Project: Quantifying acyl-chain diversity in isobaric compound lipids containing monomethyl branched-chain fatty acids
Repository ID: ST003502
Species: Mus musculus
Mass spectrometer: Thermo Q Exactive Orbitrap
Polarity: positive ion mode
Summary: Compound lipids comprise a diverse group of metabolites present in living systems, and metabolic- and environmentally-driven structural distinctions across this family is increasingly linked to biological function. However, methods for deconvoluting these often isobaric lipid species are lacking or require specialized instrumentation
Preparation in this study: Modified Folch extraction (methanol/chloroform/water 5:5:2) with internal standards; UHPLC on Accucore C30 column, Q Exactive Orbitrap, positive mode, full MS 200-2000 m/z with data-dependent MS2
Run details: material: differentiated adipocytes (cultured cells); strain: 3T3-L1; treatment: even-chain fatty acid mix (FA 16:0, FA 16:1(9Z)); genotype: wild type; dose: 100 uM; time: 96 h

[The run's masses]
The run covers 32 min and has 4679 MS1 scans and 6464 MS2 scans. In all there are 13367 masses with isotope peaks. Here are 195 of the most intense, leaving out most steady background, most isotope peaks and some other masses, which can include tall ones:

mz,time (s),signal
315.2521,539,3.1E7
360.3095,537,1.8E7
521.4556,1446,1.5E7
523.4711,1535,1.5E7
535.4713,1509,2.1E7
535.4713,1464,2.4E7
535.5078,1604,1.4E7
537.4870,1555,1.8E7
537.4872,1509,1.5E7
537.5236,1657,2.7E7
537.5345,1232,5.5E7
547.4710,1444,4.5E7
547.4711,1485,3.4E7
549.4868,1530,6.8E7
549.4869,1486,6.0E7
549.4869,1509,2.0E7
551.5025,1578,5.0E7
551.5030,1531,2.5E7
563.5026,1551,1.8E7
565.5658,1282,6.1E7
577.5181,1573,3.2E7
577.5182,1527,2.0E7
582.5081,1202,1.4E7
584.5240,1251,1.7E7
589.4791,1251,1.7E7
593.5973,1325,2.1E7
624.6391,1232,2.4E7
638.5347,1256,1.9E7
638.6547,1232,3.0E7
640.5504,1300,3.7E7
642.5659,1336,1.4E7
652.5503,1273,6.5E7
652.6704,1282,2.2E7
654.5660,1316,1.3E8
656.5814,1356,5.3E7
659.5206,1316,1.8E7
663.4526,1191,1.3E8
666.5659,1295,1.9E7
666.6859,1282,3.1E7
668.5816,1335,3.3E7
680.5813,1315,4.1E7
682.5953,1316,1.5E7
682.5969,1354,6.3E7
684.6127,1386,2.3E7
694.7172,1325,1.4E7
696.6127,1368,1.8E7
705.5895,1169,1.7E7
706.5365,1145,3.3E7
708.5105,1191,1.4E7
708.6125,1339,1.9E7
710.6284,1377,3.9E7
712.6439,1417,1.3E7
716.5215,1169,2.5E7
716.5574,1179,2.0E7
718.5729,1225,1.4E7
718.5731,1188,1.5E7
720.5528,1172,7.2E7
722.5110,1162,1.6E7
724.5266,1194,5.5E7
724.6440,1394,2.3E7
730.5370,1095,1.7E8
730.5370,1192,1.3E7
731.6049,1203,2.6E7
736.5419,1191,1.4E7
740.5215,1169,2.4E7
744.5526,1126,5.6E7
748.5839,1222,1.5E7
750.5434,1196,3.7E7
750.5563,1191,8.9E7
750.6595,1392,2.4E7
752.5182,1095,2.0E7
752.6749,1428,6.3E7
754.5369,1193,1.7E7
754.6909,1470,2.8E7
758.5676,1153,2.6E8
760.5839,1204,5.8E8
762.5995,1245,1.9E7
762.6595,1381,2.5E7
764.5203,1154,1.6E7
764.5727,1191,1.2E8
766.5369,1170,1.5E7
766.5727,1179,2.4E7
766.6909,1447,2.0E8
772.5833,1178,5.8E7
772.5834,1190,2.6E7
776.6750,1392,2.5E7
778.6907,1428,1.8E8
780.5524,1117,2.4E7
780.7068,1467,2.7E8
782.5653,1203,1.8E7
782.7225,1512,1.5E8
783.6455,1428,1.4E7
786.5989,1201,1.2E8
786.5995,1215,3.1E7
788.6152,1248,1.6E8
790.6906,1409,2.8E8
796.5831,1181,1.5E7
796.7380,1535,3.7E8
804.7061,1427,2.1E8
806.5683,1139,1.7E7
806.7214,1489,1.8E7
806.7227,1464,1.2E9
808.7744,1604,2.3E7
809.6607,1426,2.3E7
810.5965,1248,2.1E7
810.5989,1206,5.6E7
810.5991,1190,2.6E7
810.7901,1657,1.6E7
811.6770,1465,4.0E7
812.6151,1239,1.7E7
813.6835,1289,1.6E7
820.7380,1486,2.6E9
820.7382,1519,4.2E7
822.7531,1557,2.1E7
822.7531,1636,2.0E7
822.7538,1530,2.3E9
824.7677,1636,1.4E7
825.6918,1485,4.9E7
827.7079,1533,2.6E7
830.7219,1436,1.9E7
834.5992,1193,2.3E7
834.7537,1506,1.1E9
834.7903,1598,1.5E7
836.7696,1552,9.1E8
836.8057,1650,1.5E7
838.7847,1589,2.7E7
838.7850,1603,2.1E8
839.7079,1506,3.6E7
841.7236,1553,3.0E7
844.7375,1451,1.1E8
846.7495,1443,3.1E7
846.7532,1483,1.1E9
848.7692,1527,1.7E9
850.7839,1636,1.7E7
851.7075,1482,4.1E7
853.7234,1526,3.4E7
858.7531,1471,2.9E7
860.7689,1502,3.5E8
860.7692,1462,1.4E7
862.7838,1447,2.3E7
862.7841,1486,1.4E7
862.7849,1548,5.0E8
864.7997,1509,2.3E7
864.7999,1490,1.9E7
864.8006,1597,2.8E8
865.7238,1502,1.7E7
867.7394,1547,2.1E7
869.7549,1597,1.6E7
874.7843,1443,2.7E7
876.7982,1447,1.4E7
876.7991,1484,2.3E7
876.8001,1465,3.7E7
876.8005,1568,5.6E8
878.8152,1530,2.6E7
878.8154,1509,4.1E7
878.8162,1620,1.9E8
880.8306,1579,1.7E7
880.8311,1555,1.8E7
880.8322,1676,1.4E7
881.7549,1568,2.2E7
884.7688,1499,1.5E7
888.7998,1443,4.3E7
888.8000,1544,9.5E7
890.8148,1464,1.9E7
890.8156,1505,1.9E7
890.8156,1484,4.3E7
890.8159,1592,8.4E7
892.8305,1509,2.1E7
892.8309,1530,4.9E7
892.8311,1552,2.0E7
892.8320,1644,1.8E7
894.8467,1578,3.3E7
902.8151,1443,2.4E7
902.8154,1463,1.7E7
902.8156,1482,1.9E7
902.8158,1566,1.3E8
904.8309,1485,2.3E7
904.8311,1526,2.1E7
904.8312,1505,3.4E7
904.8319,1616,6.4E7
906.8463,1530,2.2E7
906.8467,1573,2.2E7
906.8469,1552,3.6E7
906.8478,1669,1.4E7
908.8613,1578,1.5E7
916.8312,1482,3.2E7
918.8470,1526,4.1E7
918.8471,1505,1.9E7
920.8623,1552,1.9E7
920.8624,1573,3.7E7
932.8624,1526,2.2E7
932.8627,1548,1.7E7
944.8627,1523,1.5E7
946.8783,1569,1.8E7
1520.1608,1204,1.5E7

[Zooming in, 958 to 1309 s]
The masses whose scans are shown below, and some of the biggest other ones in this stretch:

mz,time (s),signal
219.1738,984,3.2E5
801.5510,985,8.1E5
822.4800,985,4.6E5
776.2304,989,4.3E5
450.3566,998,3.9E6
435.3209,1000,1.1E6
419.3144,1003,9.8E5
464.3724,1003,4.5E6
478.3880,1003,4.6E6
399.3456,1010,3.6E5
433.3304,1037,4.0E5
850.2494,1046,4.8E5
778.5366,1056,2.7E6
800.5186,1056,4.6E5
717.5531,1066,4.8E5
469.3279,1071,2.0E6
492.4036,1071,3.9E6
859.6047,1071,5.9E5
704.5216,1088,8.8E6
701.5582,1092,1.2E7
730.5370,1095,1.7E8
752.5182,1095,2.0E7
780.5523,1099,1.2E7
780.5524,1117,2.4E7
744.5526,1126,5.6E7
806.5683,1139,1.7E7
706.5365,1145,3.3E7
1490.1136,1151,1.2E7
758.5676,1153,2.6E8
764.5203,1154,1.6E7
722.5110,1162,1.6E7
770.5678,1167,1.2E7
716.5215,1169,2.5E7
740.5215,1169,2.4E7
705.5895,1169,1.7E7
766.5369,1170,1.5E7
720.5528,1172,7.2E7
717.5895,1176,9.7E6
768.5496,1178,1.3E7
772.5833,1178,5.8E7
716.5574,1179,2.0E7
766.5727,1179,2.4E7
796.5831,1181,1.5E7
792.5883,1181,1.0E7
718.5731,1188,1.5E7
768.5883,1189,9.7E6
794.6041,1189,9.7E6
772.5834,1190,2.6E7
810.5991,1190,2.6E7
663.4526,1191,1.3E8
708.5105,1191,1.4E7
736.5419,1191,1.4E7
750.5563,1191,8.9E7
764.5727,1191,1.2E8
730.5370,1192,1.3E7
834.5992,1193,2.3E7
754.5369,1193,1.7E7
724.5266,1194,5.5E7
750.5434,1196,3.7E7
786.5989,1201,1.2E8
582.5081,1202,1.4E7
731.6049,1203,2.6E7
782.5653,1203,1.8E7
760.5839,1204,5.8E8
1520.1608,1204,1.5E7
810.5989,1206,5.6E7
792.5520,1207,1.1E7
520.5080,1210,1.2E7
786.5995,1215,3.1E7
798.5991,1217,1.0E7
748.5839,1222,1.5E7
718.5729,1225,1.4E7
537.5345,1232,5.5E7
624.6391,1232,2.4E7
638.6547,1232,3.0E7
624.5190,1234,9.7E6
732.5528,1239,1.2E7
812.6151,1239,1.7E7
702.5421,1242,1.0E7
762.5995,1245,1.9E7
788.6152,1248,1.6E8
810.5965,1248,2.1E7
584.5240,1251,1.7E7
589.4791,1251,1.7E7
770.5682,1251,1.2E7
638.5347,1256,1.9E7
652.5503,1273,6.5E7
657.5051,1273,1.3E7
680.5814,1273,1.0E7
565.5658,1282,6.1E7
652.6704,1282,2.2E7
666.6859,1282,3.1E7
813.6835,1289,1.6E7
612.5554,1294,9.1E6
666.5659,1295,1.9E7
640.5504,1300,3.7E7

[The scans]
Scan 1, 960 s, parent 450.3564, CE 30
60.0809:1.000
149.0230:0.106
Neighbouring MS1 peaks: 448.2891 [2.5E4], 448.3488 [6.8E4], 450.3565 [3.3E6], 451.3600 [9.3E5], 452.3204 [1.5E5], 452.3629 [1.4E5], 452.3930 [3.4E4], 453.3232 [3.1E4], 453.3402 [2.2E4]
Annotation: Tentative composition C27H48NO4+. A better scan would help confirm this.
Peak formulas, by exact mass: 60.0809 C3H10N+; 149.0230 C8H5O3+

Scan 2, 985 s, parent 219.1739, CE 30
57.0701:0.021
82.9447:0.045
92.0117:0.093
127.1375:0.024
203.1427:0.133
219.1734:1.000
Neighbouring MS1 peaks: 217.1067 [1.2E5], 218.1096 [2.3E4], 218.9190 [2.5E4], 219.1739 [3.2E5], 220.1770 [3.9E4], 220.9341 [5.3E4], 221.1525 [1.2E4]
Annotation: Tentative composition C15H23O+. Possibly formed in the source.

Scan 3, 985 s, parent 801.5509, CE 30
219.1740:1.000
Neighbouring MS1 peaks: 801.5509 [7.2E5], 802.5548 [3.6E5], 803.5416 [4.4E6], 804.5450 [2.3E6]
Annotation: Likely Irganox 3114, CC(C)(C)c1cc(Cn2c(=O)n(Cc3cc(C(C)(C)C)c(O)c(C(C)(C)C)c3)c(=O)n(Cc3cc(C(C)(C)C)c(O)c(C(C)(C)C)c3)c2=O)cc(C(C)(C)C)c1O (C48H69N3O6, [M+NH4]+).
Candidates for C48H69N3O6 [M+NH4]+, with the chance of each: Irganox 3114, CC(C)(C)c1cc(Cn2c(=O)n(Cc3cc(C(C)(C)C)c(O)c(C(C)(C)C)c3)c(=O)n(Cc3cc(C(C)(C)C)c(O)c(C(C)(C)C)c3)c2=O)cc(C(C)(C)C)c1O (81%); something else (19%)
Peak formulas, by exact mass: 219.1740 C15H23O+

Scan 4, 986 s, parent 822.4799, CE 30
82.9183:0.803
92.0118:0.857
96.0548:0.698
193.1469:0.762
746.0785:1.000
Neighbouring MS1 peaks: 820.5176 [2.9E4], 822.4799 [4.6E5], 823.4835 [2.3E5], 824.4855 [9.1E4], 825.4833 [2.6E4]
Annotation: Appears at about the same time as scan 3, and together they fit one molecule, C48H69N3O6, as [M+NH4]+ there and [M+K]+ here. That would make the ion C48H69KN3O6+.

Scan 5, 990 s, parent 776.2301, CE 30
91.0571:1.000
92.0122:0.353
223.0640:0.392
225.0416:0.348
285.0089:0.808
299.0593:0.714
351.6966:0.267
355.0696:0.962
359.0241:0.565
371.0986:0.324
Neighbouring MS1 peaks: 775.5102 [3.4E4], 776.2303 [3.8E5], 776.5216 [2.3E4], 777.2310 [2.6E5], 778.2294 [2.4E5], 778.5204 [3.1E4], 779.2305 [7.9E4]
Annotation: Reads as siloxane background ion.

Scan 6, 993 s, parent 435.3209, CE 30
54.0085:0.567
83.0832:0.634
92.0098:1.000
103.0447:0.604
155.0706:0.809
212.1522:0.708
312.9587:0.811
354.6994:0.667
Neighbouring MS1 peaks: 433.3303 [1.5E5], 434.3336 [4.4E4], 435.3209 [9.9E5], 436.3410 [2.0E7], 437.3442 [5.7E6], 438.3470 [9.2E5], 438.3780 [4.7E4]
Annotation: Tentative composition C25H43N2O4+. Much of the strong signal is not assigned to this ion.

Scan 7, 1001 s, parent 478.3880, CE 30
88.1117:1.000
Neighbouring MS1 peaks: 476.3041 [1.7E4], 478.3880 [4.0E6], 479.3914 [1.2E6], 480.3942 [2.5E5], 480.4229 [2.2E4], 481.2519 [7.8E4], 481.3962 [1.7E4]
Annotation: Tentative composition C29H52NO4+.
Peak formulas, by exact mass: 88.1117 C5H14N+

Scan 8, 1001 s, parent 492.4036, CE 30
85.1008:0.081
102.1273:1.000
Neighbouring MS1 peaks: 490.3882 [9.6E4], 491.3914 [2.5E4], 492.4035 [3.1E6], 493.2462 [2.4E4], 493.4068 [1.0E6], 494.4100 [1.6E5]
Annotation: Tentative composition C30H54NO4+.
Peak formulas, by exact mass: 85.1008 C6H13+

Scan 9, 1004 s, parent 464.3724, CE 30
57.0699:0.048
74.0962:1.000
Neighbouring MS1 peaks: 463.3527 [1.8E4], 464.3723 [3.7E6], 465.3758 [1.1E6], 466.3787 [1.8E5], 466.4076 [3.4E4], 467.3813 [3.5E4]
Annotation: Tentative composition C28H50NO4+.
Peak formulas, by exact mass: 57.0699 C4H9+; 74.0962 C4H12N+

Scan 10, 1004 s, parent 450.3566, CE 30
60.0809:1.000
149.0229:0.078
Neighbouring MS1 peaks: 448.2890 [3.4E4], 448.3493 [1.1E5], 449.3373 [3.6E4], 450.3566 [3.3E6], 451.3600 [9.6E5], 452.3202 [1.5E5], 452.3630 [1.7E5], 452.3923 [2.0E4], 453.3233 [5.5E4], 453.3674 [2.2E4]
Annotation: The ion is C27H48NO4+. A better scan would help confirm this.
Peak formulas, by exact mass: 60.0809 C3H10N+; 149.0229 C8H5O3+

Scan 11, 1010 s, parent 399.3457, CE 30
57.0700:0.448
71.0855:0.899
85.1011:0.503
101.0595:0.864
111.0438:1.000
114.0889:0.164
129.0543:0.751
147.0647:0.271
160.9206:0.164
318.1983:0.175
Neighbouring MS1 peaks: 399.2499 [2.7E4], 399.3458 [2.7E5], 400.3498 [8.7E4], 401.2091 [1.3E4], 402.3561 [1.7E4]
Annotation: Likely formula C24H46O4 ([M+H]+, ion C24H47O4+). Likely class: Fatty Acyls.
Candidates for C24H46O4 [M+H]+, with the chance of each: bis(7-methyloctyl) hexanedioate, CC(C)CCCCCCOC(=O)CCCCC(=O)OCCCCCCC(C)C (16%); dinonyl hexanedioate, CCCCCCCCCOC(=O)CCCCC(=O)OCCCCCCCCC (3%); something else (81%)
Peak formulas, by exact mass: 57.0700 C4H9+; 71.0855 C5H11+; 85.1011 C6H13+; 101.0595 C5H9O2+; 111.0438 C6H7O2+; 129.0543 C6H9O3+; 147.0647 C6H11O4+

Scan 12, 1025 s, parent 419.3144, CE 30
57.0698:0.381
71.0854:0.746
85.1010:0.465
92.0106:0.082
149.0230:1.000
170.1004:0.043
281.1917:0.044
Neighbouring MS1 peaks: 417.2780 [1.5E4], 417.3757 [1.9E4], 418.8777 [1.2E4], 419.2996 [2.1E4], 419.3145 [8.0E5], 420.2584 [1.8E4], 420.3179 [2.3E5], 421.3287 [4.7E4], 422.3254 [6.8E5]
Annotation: Likely formula C26H42O4 ([M+H]+, ion C26H43O4+). Likely class: Benzene and substituted derivatives.
Peak formulas, by exact mass: 57.0698 C4H9+; 71.0854 C5H11+; 85.1010 C6H13+; 149.0230 C8H5O3+

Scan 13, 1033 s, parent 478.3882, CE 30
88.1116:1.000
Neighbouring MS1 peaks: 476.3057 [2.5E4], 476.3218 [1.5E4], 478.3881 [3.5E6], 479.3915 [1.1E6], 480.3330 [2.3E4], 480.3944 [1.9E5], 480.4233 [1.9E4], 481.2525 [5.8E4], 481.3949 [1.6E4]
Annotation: Tentative composition C29H52NO4+.
Peak formulas, by exact mass: 88.1116 C5H14N+

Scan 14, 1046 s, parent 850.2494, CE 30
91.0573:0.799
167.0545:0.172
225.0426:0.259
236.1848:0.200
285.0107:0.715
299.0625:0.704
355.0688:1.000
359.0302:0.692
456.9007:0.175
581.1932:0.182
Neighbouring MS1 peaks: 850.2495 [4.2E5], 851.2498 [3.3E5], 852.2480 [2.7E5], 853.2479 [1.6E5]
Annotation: Reads as siloxane background ion.

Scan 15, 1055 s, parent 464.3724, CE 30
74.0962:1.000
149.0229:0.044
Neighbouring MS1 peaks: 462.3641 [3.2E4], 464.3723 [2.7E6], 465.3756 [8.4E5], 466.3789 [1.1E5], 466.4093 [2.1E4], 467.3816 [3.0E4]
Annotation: Tentative composition C28H50NO4+.
Peak formulas, by exact mass: 74.0962 C4H12N+; 149.0229 C8H5O3+

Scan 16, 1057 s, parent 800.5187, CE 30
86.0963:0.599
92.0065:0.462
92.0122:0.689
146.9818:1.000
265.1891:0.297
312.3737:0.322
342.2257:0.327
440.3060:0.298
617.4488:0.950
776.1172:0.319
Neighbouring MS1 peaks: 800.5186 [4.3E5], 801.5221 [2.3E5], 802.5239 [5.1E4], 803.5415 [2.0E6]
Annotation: Probably PC 36:6, C44H76NO8P, as [M+Na]+. Another ion of the same compound would help confirm this.
Peak formulas, by exact mass: 86.0963 C5H12N+; 146.9818 C2H5NaO4P+; 342.2257 C18H32NO5+; 617.4488 C32H67NaO7P+

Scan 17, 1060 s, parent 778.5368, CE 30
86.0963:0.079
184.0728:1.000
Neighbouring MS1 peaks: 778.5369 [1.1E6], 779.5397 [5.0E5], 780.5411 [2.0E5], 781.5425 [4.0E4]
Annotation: Elutes with scan 16, and the two masses fit one molecule, C44H76NO8P, as [M+Na]+ there and [M+H]+ here. Level 3: PC 36:6 | C44H76NO8P | [M+H]+.
Peak formulas, by exact mass: 86.0963 C5H12N+; 184.0728 C5H15NO4P+

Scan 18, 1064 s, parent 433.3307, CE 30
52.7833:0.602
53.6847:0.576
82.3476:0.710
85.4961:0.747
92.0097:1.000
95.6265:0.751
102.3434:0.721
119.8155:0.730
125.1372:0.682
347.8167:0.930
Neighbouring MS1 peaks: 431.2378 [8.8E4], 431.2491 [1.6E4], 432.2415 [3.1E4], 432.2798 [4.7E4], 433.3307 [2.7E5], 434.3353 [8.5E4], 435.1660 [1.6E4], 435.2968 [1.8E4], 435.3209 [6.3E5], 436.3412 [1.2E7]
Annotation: Tentative composition C27H45O4+. Much of the strong signal is not assigned to this ion.

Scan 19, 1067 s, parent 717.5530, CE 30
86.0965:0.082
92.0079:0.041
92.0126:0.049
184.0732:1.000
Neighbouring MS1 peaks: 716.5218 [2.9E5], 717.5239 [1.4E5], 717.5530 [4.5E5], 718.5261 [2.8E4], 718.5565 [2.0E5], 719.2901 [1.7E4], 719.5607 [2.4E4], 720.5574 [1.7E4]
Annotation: Tentative composition C39H78N2O7P+.
Peak formulas, by exact mass: 86.0965 C5H12N+; 184.0732 C5H15NO4P+

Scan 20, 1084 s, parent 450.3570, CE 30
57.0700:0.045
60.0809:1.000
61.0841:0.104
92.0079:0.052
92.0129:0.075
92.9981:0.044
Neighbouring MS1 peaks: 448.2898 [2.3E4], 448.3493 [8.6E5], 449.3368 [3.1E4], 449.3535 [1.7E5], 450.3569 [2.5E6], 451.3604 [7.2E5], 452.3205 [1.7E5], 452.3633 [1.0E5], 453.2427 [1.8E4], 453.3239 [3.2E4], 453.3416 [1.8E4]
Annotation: The ion is C27H48NO4+. A better scan would help confirm this.
Peak formulas, by exact mass: 57.0700 C4H9+; 60.0809 C3H10N+

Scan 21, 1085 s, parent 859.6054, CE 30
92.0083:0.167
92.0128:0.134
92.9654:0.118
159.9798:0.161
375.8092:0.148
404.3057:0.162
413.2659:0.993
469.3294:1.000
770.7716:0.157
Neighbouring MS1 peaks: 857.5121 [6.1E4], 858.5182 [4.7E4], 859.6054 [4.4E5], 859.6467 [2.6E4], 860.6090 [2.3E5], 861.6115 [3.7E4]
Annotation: Likely formula C26H42O4 ([2M+Na]+, ion C52H84NaO8+). Likely class: Benzene and substituted derivatives. Another ion of the same compound would help confirm this.
Peak formulas, by exact mass: 404.3057 C29H40O+•; 413.2659 C24H38NaO4+; 469.3294 C30H45O4+

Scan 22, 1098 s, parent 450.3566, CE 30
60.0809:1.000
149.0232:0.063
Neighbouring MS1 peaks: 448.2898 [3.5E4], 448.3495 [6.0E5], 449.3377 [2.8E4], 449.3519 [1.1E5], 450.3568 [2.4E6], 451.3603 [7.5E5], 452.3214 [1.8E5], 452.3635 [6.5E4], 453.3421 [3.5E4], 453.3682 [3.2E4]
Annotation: The ion is C27H48NO4+.
Peak formulas, by exact mass: 60.0809 C3H10N+; 149.0232 C8H5O3+

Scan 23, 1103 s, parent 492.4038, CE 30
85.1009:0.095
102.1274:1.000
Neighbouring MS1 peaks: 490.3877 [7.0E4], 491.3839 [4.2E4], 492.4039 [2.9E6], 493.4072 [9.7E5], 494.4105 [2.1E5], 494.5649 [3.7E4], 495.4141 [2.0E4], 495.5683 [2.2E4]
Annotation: Tentative composition C30H54NO4+.
Peak formulas, by exact mass: 85.1009 C6H13+

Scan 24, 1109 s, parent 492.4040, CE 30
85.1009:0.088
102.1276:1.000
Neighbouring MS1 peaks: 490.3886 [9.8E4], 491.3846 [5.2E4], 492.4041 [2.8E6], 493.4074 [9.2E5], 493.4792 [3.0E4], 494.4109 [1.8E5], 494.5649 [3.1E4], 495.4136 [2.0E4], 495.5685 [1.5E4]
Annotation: Tentative composition C30H54NO4+.
Peak formulas, by exact mass: 85.1009 C6H13+

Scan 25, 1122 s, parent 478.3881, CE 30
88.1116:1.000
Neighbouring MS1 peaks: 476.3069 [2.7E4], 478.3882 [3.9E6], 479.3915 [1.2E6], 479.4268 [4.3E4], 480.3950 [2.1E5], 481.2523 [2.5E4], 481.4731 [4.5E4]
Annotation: Tentative composition C29H52NO4+.
Peak formulas, by exact mass: 88.1116 C5H14N+

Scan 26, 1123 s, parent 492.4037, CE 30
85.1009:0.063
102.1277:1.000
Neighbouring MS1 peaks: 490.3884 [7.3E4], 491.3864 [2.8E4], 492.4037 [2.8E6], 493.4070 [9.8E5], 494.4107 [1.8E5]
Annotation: Tentative composition C30H54NO4+.
Peak formulas, by exact mass: 85.1009 C6H13+

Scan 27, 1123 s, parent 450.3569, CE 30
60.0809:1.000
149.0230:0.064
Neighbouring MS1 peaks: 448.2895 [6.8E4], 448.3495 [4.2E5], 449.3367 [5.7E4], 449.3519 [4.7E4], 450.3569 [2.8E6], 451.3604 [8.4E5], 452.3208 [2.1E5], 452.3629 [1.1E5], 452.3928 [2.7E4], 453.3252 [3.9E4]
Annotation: The ion is C27H48NO4+.
Peak formulas, by exact mass: 60.0809 C3H10N+; 149.0230 C8H5O3+

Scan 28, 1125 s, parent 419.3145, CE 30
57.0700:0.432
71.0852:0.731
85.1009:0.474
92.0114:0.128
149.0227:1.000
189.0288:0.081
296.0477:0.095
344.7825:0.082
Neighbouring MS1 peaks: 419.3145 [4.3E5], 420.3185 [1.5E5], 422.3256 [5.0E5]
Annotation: Likely formula C26H42O4 ([M+H]+, ion C26H43O4+). Likely class: Benzene and substituted derivatives.
Peak formulas, by exact mass: 57.0700 C4H9+; 71.0852 C5H11+; 85.1009 C6H13+; 149.0227 C8H5O3+

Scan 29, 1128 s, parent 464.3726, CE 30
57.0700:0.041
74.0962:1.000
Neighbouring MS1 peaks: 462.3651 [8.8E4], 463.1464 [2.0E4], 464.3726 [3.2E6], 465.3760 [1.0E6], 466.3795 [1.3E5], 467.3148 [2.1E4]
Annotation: Tentative composition C28H50NO4+.
Peak formulas, by exact mass: 57.0700 C4H9+; 74.0962 C4H12N+

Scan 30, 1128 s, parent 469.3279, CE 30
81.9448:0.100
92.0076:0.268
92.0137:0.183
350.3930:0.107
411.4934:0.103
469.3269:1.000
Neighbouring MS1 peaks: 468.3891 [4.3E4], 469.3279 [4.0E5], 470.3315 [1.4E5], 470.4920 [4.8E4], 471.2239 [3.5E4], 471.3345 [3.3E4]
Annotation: Tentative composition C28H46NaO4+. Another ion of the same compound would help confirm this.

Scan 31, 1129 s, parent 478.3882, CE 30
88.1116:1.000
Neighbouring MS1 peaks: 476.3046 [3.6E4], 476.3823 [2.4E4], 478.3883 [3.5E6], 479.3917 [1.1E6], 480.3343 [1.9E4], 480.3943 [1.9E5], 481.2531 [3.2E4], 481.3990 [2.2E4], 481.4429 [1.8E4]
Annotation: Tentative composition C29H52NO4+.
Peak formulas, by exact mass: 88.1116 C5H14N+

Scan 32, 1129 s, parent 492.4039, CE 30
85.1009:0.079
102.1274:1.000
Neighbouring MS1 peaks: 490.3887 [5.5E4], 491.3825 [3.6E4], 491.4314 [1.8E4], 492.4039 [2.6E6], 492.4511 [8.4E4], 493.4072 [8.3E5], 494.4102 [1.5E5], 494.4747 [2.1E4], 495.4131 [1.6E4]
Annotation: Tentative composition C30H54NO4+.
Peak formulas, by exact mass: 85.1009 C6H13+

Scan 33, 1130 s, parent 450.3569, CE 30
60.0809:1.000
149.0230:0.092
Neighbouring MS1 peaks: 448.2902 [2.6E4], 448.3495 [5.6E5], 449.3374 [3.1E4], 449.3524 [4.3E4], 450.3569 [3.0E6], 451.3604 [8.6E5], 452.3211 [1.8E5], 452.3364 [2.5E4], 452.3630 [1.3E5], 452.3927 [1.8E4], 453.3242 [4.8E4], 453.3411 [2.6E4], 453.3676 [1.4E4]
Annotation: The ion is C27H48NO4+.
Peak formulas, by exact mass: 60.0809 C3H10N+; 149.0230 C8H5O3+

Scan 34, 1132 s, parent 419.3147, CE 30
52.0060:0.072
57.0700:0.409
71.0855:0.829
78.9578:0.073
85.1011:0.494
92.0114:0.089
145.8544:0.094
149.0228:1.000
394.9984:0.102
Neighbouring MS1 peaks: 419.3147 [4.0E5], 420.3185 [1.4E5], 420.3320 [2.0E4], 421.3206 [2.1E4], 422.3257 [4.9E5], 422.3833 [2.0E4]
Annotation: Likely formula C26H42O4 ([M+H]+, ion C26H43O4+). Likely class: Benzene and substituted derivatives.
Peak formulas, by exact mass: 57.0700 C4H9+; 71.0855 C5H11+; 85.1011 C6H13+; 149.0228 C8H5O3+

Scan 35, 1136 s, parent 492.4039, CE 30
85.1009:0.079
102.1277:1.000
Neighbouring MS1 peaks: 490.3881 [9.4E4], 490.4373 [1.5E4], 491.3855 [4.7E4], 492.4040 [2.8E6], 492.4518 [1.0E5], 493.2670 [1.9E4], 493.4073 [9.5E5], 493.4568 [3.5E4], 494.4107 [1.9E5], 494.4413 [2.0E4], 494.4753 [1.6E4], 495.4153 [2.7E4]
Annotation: Tentative composition C30H54NO4+.
Peak formulas, by exact mass: 85.1009 C6H13+

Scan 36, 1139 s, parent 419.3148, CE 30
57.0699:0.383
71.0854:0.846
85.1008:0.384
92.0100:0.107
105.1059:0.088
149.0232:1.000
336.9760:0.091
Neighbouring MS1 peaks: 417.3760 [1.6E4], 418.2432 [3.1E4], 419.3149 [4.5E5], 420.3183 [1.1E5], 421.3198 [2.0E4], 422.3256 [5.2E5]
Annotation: Likely formula C26H42O4 ([M+H]+, ion C26H43O4+).
Peak formulas, by exact mass: 57.0699 C4H9+; 71.0854 C5H11+; 85.1008 C6H13+; 149.0232 C8H5O3+

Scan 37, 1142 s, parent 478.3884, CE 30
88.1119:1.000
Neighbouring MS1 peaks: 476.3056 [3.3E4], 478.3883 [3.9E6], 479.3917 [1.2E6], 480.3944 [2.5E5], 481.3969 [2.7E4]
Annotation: Tentative composition C29H52NO4+.
Peak formulas, by exact mass: 88.1119 C5H14N+

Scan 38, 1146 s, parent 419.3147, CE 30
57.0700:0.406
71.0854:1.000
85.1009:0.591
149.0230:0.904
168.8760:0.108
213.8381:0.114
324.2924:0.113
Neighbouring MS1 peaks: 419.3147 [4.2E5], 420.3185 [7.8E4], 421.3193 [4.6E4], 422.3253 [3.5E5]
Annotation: Likely formula C26H42O4 ([M+H]+, ion C26H43O4+). Likely class: Benzene and substituted derivatives.
Peak formulas, by exact mass: 57.0700 C4H9+; 71.0854 C5H11+; 85.1009 C6H13+; 149.0230 C8H5O3+

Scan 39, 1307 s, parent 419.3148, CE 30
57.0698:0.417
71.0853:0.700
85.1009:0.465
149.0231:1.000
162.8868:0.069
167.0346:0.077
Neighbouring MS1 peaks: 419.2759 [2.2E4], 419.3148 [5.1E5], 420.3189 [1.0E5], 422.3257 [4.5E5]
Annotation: Likely formula C26H42O4 ([M+H]+, ion C26H43O4+). Likely class: Benzene and substituted derivatives.
Peak formulas, by exact mass: 57.0698 C4H9+; 71.0853 C5H11+; 85.1009 C6H13+; 149.0231 C8H5O3+

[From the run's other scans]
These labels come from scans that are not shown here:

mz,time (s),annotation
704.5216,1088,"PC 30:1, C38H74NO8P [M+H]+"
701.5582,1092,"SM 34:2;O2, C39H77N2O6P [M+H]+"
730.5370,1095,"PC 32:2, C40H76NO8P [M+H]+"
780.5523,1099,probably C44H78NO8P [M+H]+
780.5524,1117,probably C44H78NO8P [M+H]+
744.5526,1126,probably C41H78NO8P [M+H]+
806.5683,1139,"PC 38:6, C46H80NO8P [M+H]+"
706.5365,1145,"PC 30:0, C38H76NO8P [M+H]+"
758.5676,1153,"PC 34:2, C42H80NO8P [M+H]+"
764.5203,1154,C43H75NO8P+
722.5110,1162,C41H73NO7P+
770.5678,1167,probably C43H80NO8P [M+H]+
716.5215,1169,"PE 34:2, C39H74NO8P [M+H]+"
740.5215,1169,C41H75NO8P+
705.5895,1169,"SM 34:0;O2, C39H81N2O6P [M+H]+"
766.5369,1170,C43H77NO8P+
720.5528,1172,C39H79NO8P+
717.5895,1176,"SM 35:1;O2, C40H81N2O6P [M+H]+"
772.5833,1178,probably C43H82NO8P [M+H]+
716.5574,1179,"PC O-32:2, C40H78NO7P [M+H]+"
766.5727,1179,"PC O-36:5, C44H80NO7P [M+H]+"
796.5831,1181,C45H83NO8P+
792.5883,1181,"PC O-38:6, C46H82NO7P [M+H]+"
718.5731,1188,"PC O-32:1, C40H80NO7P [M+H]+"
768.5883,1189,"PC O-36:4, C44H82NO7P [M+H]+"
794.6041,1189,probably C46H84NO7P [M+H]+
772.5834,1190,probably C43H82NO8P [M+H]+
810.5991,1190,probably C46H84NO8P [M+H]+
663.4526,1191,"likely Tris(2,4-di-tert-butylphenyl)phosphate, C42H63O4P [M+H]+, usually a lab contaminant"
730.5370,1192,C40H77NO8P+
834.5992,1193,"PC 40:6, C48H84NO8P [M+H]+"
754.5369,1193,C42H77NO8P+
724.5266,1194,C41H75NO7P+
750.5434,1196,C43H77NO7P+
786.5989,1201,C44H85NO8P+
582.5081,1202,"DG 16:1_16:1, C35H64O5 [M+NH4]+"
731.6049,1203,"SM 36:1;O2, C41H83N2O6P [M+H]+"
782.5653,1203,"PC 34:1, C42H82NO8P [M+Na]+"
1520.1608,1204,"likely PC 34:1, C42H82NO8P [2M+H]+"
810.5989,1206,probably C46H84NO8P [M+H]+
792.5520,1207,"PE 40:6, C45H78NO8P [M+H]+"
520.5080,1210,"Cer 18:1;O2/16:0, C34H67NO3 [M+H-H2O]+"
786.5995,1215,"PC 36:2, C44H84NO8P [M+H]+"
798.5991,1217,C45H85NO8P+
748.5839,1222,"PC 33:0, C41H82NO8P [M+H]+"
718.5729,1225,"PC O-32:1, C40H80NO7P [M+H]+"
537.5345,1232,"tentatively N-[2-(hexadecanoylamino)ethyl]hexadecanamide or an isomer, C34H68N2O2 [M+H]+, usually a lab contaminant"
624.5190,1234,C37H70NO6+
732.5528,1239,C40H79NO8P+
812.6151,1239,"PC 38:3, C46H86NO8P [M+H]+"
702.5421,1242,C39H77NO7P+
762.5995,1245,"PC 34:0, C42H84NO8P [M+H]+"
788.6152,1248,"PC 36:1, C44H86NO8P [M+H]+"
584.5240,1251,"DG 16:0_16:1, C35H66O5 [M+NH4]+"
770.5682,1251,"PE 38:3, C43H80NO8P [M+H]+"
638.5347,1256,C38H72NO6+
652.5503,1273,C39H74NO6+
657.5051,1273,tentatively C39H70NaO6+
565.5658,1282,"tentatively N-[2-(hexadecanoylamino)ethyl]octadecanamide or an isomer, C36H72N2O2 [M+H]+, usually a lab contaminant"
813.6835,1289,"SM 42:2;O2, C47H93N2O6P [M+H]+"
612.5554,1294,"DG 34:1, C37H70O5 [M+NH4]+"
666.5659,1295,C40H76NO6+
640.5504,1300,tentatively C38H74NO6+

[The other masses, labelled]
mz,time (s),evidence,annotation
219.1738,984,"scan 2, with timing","C15H23O+, probably an in-source fragment of the molecule that gives 801.5510 (likely Irganox 3114), usually a lab contaminant"
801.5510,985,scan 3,"likely Irganox 3114, C48H69N3O6 [M+NH4]+, usually a lab contaminant"
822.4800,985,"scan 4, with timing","probably [M+K]+ of the molecule that gives 801.5510 (likely Irganox 3114), usually a lab contaminant"
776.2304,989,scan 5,probably a siloxane background ion
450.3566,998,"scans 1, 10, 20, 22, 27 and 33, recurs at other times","tentatively C27H48NO4+ (perhaps background, or a peak's tail)"
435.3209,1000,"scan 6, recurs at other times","tentatively C25H43N2O4+ (the spectrum may be mixed) (perhaps background, or a peak's tail)"
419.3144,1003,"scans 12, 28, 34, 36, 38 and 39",probably C26H42O4 [M+H]+
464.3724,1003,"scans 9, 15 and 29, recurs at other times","tentatively C28H50NO4+ (perhaps background, or a peak's tail)"
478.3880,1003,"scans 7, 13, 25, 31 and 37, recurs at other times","tentatively C29H52NO4+ (perhaps background, or a peak's tail)"
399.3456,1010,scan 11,probably C24H46O4 [M+H]+
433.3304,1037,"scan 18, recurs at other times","tentatively C27H45O4+ (the spectrum may be mixed) (perhaps background, or a peak's tail)"
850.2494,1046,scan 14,probably a siloxane background ion
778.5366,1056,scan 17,"PC 36:6, C44H76NO8P [M+H]+"
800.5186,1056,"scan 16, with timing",probably [M+Na]+ of the molecule that gives 778.5366 (PC 36:6)
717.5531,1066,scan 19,tentatively C39H78N2O7P+
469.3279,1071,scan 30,tentatively C28H46NaO4+
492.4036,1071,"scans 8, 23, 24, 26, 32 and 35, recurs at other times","tentatively C30H54NO4+ (perhaps background, or a peak's tail)"
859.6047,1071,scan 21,probably C26H42O4 [2M+Na]+
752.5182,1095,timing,probably [M+Na]+ of the molecule that gives 730.5370 (PC 32:2)
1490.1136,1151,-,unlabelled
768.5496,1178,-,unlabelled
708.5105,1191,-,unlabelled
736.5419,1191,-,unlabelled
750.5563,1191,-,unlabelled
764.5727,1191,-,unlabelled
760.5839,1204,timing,probably [M+H]+ of the molecule that gives 782.5653 (PC 34:1)
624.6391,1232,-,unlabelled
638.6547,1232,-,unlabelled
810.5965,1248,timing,probably [M+Na]+ of the molecule that gives 788.6152 (PC 36:1)
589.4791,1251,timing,probably [M+Na]+ of the molecule that gives 584.5240 (DG 16:0_16:1)
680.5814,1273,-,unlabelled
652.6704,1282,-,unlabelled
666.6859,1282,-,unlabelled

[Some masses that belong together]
- At 985 s, 3 masses probably come from one molecule, likely Irganox 3114 (C48H69N3O6), usually a lab contaminant: 801.5510 [M+NH4]+, 822.4800 [M+K]+ and 219.1738 fragment.
- At 1056 s, 2 masses probably come from one molecule, PC 36:6 (C44H76NO8P): 778.5366 [M+H]+ and 800.5186 [M+Na]+.
- At 1095 s, 2 masses probably come from one molecule, PC 32:2 (C40H76NO8P): 730.5370 [M+H]+ and 752.5182 [M+Na]+.
- At 1203 s, 2 masses probably come from one molecule, PC 34:1 (C42H82NO8P): 782.5653 [M+Na]+ and 760.5839 [M+H]+.
- At 1248 s, 2 masses probably come from one molecule, PC 36:1 (C44H86NO8P): 788.6152 [M+H]+ and 810.5965 [M+Na]+.
- At 1251 s, 2 masses probably come from one molecule, DG 16:0_16:1 (C35H66O5): 584.5240 [M+NH4]+ and 589.4791 [M+Na]+.